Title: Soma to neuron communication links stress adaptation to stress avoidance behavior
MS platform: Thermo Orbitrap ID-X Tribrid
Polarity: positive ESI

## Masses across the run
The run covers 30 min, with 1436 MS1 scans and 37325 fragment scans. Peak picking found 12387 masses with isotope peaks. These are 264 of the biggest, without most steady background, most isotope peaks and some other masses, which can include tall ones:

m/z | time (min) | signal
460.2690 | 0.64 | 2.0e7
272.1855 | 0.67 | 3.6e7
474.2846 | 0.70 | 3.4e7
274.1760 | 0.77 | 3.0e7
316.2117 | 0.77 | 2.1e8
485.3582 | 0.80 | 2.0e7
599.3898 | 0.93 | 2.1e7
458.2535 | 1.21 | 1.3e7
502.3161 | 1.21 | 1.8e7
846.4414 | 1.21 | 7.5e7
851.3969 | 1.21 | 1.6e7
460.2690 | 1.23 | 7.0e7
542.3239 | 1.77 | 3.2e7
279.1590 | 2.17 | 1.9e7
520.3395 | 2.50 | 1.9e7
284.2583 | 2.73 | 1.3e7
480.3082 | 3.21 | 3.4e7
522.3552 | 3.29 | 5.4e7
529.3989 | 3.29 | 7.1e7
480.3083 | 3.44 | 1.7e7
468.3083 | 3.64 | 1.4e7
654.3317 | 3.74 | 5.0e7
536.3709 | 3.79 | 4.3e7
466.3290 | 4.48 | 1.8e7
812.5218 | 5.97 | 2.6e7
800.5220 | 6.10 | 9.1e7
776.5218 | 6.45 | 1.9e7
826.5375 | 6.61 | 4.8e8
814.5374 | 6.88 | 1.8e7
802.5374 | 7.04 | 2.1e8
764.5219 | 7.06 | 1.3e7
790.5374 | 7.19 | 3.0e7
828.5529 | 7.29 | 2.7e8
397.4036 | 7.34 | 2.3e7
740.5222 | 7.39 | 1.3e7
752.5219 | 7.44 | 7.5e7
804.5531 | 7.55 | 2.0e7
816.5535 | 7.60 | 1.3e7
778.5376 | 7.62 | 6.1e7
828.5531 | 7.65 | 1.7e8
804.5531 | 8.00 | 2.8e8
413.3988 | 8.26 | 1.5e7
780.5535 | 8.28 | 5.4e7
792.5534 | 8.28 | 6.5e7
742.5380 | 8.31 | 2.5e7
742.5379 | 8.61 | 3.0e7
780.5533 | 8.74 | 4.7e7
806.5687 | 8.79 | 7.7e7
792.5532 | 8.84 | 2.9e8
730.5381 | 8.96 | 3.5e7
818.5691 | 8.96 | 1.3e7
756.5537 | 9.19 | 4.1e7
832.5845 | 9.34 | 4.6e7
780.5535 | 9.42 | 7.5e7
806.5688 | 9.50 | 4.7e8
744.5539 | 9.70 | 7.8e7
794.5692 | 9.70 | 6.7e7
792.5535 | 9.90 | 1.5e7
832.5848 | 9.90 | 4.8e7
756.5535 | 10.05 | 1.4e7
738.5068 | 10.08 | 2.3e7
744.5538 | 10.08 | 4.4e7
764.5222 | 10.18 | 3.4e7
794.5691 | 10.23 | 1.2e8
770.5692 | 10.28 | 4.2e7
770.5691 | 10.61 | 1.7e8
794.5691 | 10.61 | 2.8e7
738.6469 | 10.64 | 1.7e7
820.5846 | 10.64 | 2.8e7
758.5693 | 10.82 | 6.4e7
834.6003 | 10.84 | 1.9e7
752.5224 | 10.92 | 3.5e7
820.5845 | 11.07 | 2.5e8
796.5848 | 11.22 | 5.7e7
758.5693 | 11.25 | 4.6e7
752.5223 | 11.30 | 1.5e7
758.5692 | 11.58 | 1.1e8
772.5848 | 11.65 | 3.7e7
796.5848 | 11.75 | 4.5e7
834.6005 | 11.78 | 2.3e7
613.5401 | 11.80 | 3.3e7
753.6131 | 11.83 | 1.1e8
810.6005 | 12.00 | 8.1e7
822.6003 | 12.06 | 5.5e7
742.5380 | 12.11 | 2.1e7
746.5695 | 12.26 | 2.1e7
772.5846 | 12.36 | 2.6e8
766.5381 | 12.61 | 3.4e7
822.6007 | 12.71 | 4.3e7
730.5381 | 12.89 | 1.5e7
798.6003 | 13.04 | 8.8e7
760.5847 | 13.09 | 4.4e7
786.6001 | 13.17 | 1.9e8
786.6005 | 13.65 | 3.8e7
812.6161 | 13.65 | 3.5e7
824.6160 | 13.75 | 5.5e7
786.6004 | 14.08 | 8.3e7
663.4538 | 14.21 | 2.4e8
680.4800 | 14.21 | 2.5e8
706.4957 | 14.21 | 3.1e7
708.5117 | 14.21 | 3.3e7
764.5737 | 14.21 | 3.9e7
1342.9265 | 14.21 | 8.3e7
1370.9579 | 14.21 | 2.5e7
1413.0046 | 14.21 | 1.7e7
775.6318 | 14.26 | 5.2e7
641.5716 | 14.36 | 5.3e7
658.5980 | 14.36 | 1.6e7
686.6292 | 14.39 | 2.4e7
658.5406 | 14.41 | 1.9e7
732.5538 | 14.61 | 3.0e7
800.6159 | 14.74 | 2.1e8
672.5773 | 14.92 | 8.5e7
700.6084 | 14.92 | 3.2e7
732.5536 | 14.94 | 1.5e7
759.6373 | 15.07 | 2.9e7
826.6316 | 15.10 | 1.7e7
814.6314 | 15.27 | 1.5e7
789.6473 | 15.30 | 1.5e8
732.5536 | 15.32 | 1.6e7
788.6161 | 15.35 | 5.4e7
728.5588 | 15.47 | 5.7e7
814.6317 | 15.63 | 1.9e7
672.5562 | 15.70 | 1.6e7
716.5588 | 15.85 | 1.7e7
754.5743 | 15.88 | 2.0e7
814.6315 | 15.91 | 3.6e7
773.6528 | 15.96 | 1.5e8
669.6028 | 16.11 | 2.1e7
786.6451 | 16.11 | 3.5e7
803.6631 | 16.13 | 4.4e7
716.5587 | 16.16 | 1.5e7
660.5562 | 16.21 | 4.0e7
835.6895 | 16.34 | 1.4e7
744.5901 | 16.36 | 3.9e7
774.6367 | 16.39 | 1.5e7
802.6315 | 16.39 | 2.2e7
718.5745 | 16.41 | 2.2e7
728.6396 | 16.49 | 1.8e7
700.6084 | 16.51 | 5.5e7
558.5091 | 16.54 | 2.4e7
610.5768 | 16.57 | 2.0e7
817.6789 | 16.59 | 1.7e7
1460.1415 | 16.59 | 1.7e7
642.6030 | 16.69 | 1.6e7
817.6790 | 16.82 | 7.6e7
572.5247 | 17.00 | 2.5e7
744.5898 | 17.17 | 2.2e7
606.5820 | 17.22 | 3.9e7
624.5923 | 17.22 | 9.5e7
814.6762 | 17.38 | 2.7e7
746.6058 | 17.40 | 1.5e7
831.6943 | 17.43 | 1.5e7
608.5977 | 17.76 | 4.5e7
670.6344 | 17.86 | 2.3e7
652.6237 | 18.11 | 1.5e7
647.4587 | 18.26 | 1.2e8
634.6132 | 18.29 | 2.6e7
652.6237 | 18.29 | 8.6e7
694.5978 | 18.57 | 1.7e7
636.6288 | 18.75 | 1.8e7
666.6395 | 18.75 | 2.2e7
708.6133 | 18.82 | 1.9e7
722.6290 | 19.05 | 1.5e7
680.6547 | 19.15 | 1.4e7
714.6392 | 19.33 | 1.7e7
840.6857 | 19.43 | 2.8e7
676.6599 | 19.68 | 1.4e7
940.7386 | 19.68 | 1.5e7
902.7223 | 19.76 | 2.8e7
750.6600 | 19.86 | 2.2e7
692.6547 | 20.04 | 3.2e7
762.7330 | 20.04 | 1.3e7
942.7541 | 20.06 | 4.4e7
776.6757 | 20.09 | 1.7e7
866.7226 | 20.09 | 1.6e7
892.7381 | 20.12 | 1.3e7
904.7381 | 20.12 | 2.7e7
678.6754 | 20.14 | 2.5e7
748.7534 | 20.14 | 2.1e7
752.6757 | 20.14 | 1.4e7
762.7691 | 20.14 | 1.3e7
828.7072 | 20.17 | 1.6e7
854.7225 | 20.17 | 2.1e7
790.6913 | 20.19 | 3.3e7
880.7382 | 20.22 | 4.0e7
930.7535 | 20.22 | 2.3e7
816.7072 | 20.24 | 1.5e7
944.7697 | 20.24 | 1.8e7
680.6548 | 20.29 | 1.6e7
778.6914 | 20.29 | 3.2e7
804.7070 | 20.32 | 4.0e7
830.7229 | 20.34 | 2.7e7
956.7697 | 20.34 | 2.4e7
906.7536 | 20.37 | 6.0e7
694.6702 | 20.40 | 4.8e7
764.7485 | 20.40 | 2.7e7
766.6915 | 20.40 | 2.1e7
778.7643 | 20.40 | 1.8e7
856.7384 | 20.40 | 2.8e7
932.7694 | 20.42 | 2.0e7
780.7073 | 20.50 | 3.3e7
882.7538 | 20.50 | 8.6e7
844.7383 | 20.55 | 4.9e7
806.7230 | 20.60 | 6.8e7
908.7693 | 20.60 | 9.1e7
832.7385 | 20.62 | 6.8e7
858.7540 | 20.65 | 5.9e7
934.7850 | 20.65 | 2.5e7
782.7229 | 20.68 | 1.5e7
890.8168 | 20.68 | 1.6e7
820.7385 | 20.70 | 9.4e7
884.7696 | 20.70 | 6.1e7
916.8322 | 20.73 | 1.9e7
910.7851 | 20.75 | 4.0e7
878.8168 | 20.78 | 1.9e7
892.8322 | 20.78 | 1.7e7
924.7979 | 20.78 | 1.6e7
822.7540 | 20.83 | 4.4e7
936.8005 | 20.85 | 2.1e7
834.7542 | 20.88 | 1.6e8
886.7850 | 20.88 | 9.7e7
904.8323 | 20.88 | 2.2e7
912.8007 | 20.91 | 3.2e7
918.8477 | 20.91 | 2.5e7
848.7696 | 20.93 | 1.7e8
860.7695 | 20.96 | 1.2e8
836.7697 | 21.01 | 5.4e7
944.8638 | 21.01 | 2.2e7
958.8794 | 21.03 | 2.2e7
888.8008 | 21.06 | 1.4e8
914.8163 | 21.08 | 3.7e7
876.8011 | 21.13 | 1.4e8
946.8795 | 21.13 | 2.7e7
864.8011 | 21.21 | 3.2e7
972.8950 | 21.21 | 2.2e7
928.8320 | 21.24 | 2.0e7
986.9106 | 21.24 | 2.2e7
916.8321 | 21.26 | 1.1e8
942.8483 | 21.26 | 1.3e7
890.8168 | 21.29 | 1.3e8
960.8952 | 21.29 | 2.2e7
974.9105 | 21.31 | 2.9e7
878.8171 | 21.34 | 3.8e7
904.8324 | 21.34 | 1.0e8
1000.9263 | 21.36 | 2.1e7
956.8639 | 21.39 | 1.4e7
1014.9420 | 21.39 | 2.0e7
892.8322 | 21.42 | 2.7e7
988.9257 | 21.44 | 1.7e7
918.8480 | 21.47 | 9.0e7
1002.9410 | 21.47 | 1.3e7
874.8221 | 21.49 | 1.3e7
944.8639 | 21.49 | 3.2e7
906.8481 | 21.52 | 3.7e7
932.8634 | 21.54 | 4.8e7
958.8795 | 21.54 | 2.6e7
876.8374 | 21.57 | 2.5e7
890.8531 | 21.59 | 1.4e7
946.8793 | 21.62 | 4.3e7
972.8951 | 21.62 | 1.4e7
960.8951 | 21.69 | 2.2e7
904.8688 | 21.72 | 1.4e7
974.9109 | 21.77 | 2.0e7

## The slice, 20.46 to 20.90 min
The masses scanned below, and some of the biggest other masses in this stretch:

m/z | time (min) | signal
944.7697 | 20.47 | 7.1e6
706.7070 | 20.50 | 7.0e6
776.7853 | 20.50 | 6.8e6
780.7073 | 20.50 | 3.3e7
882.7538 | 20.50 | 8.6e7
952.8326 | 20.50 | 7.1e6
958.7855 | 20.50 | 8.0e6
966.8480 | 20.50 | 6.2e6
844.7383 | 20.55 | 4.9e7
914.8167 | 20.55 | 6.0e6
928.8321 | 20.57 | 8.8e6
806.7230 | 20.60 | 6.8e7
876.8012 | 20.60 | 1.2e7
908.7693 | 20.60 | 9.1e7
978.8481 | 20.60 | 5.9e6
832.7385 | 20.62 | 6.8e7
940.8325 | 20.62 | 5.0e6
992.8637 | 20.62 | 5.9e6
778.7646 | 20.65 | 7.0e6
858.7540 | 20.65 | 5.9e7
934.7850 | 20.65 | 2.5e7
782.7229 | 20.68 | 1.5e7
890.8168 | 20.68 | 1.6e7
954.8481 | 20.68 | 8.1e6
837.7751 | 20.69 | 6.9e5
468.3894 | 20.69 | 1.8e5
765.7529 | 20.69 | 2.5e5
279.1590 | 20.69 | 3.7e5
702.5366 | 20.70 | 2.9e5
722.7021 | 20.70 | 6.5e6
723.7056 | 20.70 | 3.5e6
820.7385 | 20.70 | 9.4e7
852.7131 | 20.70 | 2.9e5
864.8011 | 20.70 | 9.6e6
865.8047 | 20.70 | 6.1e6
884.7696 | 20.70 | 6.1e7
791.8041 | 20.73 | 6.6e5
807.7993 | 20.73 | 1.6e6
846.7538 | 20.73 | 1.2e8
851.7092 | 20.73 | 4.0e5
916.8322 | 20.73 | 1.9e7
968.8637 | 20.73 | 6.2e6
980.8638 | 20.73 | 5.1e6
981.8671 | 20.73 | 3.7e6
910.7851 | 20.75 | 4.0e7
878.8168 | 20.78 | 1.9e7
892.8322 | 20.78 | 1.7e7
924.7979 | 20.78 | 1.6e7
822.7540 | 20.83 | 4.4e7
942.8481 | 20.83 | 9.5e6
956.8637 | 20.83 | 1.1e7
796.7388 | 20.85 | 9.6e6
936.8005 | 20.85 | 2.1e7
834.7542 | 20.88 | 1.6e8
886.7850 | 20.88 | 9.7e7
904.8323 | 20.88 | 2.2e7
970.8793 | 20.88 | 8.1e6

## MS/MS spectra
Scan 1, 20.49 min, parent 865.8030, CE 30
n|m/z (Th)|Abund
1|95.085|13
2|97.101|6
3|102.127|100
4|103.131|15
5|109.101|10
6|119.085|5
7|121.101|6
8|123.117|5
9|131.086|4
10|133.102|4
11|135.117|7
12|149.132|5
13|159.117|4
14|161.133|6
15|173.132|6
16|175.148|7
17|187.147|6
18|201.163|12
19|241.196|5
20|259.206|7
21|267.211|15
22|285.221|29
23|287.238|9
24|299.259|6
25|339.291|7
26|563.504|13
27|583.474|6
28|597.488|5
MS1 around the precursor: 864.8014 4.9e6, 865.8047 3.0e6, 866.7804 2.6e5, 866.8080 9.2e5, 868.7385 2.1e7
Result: Best ion formula, uncertain: C54H106NO6+. What was isolated is the M+1 isotope of that ion. Confidence 0.85.

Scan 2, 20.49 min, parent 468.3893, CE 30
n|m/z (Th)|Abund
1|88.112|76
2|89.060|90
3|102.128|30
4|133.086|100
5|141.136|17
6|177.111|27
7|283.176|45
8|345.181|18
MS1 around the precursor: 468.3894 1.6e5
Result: Best ion formula, uncertain: C24H54NO7+. Confidence 0.77.
Peaks:
- 283.176 = C12H27O7+

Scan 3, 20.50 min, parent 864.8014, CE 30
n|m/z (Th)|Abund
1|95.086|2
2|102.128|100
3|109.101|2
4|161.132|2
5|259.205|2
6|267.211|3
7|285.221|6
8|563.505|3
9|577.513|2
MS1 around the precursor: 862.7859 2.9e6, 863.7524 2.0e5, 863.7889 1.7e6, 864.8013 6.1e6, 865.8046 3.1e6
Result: Best ion formula, uncertain: C54H106NO6+. Confidence 0.85.
Peaks:
- 285.221 = C20H29O+

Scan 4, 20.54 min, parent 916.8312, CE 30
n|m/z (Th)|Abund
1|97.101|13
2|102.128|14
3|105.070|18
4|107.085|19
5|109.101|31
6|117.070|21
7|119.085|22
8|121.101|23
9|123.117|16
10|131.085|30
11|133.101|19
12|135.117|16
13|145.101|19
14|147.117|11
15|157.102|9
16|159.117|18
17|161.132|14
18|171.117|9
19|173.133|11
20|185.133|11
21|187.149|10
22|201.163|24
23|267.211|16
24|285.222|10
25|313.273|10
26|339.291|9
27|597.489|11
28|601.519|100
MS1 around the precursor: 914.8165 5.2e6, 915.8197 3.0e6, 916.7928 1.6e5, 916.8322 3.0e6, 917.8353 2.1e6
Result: Best ion formula, uncertain: C58H110NO6+.
Peaks:
- 97.101 = C7H13+
- 105.070 = C8H9+
- 107.085 = C8H11+
- 109.101 = C8H13+
- 117.070 = C9H9+
- 119.085 = C9H11+
- 121.101 = C9H13+
- 123.117 = C9H15+
- 131.085 = C10H11+
- 133.101 = C10H13+
- 135.117 = C10H15+
- 145.101 = C11H13+
- 147.117 = C11H15+
- 159.117 = C12H15+
- 161.132 = C12H17+
- 171.117 = C13H15+
- 173.133 = C13H17+
- 185.133 = C14H17+
- 201.163 = C15H21+
- 267.211 = C20H27+
- 313.273 = C19H37O3+
- 601.519 = C39H69O4+

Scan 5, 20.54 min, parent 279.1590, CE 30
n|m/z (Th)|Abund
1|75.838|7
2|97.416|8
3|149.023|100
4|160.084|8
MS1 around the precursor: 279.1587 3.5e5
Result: Tentatively Dibutyl phthalate, CCCCOC(=O)c1ccccc1C(=O)OCCCC or a related isomer (C16H22O4, [M+H]+). This scan alone may not settle the call. Confidence 0.60.
Ranked candidates for C16H22O4 [M+H]+:
- 39% Dibutyl phthalate, CCCCOC(=O)c1ccccc1C(=O)OCCCC
- 8% Diisobutyl phthalate, CC(C)COC(=O)c1ccccc1C(=O)OCC(C)C
- 7% Octyl hydrogen phthalate, CCCCCCCCOC(=O)c1ccccc1C(=O)O
- 46% something else
Peaks:
- 149.023 = C8H5O3+

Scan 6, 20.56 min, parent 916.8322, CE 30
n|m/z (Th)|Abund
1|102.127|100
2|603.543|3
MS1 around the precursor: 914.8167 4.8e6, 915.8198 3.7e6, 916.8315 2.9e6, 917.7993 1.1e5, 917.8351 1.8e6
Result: Ion formula C58H110NO6+; adduct and structure open. Confidence 0.94.

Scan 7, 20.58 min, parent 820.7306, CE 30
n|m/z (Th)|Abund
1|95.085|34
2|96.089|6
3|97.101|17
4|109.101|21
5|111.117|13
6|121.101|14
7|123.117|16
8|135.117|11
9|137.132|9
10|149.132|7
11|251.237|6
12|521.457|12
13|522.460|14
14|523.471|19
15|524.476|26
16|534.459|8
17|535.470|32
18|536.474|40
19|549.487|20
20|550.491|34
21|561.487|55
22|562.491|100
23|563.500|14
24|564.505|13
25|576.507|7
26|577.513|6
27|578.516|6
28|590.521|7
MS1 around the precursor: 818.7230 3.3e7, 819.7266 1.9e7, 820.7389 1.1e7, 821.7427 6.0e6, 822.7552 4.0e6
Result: By mass alone: 149.132 C11H17+, 137.132 C10H17+, 135.117 C10H15+, 123.117 C9H15+, 121.101 C9H13+, 111.117 C8H15+, 109.101 C8H13+, 97.101 C7H13+, 95.085 C7H11+.

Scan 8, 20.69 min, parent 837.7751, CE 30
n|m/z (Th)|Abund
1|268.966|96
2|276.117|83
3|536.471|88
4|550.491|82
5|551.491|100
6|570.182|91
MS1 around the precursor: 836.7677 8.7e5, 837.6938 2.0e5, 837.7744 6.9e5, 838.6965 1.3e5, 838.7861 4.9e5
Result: Best ion formula, uncertain: C52H102NO6+. What was isolated is the M+1 isotope of that ion.

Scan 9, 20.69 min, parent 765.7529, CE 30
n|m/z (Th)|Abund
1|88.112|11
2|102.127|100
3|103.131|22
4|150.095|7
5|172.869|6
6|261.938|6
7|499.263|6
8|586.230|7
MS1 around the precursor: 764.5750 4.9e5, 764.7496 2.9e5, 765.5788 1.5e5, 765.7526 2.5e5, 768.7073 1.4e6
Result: Best ion formula, uncertain: C49H98NO4+. What was isolated is the M+1 isotope of that ion. Confidence 0.68.

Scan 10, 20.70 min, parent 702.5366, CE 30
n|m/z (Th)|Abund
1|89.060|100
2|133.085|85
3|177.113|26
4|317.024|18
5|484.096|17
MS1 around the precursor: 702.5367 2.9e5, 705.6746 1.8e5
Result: Ion C35H76NO12+, likely [M+NH4]+ of C35H72O12; structure open. Confidence 0.80. Likely class: Organooxygen compounds.
Ranked candidates for C35H72O12 [M+NH4]+:
- 49% CCCCCCCCCCCCCOCCOCCOCCOCCOCCOCCOCCOCCOCCOCCOCCO
- 3% CC(C)CCCCCCCCCCOCCOCCOCCOCCOCCOCCOCCOCCOCCOCCOCCO
- 48% something else
Peaks:
- 89.060 = C4H9O2+
- 133.085 = C6H13O3+
- 177.113 = C8H17O4+

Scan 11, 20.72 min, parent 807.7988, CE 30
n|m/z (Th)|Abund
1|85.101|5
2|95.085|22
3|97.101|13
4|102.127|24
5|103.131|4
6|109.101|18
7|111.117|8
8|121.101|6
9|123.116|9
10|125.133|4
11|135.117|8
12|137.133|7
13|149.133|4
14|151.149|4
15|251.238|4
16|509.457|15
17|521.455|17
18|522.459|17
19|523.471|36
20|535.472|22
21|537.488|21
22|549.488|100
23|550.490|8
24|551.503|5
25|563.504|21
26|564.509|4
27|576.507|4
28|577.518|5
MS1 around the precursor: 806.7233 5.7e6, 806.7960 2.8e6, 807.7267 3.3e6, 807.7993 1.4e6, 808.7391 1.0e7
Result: By mass alone: 135.117 C10H15+, 123.116 C9H15+, 121.101 C9H13+, 111.117 C8H15+, 109.101 C8H13+, 102.127 C6H16N+, 97.101 C7H13+, 95.085 C7H11+. The spectrum may be mixed.

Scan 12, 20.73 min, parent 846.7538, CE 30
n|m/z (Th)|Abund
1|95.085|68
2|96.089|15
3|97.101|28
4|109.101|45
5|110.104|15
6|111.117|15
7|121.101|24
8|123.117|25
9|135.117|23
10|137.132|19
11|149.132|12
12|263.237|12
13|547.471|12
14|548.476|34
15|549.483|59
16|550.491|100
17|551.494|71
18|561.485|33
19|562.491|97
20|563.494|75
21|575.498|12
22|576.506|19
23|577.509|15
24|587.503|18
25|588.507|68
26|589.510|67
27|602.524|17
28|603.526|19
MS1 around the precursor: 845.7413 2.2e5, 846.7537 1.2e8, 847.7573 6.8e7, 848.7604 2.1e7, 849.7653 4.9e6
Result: Ion formula C53H100NO6+; adduct and structure open.

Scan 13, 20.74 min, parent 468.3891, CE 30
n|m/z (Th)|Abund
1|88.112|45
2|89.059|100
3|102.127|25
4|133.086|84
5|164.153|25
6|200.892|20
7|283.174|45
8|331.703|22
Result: Best ion formula, uncertain: C24H54NO7+. Confidence 0.77.
Peaks:
- 283.174 = C12H27O7+

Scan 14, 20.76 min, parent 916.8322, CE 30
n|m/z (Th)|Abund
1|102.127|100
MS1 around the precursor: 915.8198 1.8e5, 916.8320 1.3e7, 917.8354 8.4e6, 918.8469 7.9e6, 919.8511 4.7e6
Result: Best ion formula, uncertain: C58H110NO6+. Confidence 0.86.

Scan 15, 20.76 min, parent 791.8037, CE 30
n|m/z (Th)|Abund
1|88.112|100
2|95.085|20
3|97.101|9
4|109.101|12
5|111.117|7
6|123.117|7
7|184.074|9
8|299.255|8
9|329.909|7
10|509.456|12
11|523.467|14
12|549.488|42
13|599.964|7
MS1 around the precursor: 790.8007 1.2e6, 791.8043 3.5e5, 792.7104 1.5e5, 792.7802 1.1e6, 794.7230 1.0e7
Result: By mass alone: 111.117 C8H15+, 109.101 C8H13+, 97.101 C7H13+, 95.085 C7H11+, 88.112 C5H14N+.

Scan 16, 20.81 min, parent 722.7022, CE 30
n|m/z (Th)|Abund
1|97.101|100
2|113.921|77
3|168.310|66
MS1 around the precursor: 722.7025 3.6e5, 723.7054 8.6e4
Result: Best ion formula, uncertain: C46H92NO4+. This scan alone may not settle the call. Some main peaks are unassigned, so the spectrum may be mixed.

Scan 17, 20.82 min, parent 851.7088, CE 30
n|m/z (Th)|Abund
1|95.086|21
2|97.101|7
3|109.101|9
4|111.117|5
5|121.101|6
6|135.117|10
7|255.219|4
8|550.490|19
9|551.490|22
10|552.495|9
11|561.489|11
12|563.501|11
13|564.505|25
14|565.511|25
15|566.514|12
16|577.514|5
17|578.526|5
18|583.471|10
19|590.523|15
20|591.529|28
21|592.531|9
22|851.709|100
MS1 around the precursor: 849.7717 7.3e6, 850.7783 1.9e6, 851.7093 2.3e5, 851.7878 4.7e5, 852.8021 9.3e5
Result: Best ion formula, uncertain: C53H96NaO6+. This scan alone may not settle the call. The spectrum may be mixed.

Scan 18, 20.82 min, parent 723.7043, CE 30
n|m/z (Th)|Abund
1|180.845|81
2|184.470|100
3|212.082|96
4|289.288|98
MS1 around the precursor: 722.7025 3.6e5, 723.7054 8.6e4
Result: Best ion formula, uncertain: C46H92NO4+. What was isolated is the M+1 isotope of that ion.

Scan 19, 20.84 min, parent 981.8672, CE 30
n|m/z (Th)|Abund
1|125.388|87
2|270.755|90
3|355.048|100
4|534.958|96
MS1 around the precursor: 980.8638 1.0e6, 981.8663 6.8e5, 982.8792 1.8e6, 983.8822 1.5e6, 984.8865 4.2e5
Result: Best ion formula, uncertain: C63H114NO6+. What was isolated is the M+1 isotope of that ion.

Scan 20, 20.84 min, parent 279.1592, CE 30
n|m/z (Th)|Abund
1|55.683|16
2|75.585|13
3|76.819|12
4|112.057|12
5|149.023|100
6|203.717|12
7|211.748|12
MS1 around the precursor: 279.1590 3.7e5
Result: Ion C16H23O4+, likely [M+H]+ of C16H22O4; structure open. This scan alone may not settle the call. Confidence 0.80.
Ranked candidates for C16H22O4 [M+H]+:
- 29% Dibutyl phthalate, CCCCOC(=O)c1ccccc1C(=O)OCCCC
- 14% Diisobutyl phthalate, CC(C)COC(=O)c1ccccc1C(=O)OCC(C)C
- 4% Octyl hydrogen phthalate, CCCCCCCCOC(=O)c1ccccc1C(=O)O
- 53% something else
Peaks:
- 149.023 = C8H5O3+

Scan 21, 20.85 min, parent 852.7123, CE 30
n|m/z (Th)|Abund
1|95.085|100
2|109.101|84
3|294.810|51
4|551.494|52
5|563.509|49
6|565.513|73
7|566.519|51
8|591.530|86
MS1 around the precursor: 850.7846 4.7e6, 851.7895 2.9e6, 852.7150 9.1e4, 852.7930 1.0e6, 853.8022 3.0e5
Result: Best ion formula, uncertain: C53H96NaO6+. What was isolated is the M+1 isotope of that ion. The spectrum may be mixed.

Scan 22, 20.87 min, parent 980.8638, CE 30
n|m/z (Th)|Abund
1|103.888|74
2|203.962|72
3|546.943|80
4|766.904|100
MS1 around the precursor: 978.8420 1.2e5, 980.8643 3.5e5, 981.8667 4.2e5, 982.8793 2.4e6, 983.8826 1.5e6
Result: Best ion formula, uncertain: C63H114NO6+. Some main peaks are unassigned, so the spectrum may be mixed.

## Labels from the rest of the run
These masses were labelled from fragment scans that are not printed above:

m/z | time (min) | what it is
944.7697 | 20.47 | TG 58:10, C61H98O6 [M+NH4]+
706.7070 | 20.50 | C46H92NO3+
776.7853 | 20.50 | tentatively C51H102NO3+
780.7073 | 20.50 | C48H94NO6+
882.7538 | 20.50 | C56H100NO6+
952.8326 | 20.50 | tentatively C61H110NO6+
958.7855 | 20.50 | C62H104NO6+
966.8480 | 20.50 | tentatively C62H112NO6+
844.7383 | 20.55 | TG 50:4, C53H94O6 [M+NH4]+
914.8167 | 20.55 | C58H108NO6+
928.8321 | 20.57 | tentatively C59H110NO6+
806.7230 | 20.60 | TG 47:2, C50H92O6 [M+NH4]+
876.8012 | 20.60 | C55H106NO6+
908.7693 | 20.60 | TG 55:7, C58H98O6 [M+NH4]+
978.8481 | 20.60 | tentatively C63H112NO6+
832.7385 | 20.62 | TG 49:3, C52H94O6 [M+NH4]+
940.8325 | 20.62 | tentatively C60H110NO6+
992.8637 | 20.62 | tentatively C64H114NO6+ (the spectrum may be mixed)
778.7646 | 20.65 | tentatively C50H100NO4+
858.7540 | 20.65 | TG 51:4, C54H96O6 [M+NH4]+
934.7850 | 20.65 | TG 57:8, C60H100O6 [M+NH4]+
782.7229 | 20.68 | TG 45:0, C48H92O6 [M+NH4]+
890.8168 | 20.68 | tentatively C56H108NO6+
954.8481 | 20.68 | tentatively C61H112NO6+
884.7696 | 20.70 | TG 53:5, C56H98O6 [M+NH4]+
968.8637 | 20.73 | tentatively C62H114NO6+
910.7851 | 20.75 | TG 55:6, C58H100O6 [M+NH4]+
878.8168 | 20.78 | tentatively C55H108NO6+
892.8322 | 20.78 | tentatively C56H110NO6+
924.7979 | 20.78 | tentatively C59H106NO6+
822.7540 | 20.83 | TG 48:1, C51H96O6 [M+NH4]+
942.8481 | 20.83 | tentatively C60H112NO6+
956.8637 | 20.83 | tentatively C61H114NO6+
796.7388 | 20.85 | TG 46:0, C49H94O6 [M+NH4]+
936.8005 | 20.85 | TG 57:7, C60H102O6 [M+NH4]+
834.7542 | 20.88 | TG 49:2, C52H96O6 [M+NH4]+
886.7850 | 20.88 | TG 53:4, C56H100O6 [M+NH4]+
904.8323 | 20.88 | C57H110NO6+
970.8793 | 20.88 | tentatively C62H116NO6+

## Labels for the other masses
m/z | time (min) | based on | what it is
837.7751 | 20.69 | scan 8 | perhaps an isotope peak of C52H102NO6+
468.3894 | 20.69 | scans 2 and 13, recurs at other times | tentatively C24H54NO7+ (perhaps background, or a peak's tail)
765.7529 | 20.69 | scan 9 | perhaps an isotope peak of C49H98NO4+
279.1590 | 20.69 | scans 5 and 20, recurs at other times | tentatively Dibutyl phthalate or an isomer, C16H22O4 [M+H]+, usually a lab contaminant (perhaps background, or a peak's tail)
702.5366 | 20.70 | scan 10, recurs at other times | probably C35H72O12 [M+NH4]+ (perhaps background, or a peak's tail)
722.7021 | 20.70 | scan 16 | tentatively C46H92NO4+ (the spectrum may be mixed)
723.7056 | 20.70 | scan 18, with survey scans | probably an isotope peak of 722.7021
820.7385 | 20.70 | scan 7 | unknown
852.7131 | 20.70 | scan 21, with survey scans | probably an isotope peak of 851.7092
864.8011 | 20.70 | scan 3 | tentatively C54H106NO6+
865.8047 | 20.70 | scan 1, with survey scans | probably an isotope peak of 864.8011
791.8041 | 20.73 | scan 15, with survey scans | probably an isotope peak of 790.8010
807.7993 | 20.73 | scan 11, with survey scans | probably an isotope peak of 806.7959
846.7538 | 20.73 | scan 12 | probably C53H100NO6+
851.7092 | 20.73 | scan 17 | tentatively C53H96NaO6+ (the spectrum may be mixed)
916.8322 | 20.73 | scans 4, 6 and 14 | tentatively C58H110NO6+
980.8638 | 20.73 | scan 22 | tentatively C63H114NO6+ (the spectrum may be mixed)
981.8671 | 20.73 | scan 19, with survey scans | probably an isotope peak of 980.8638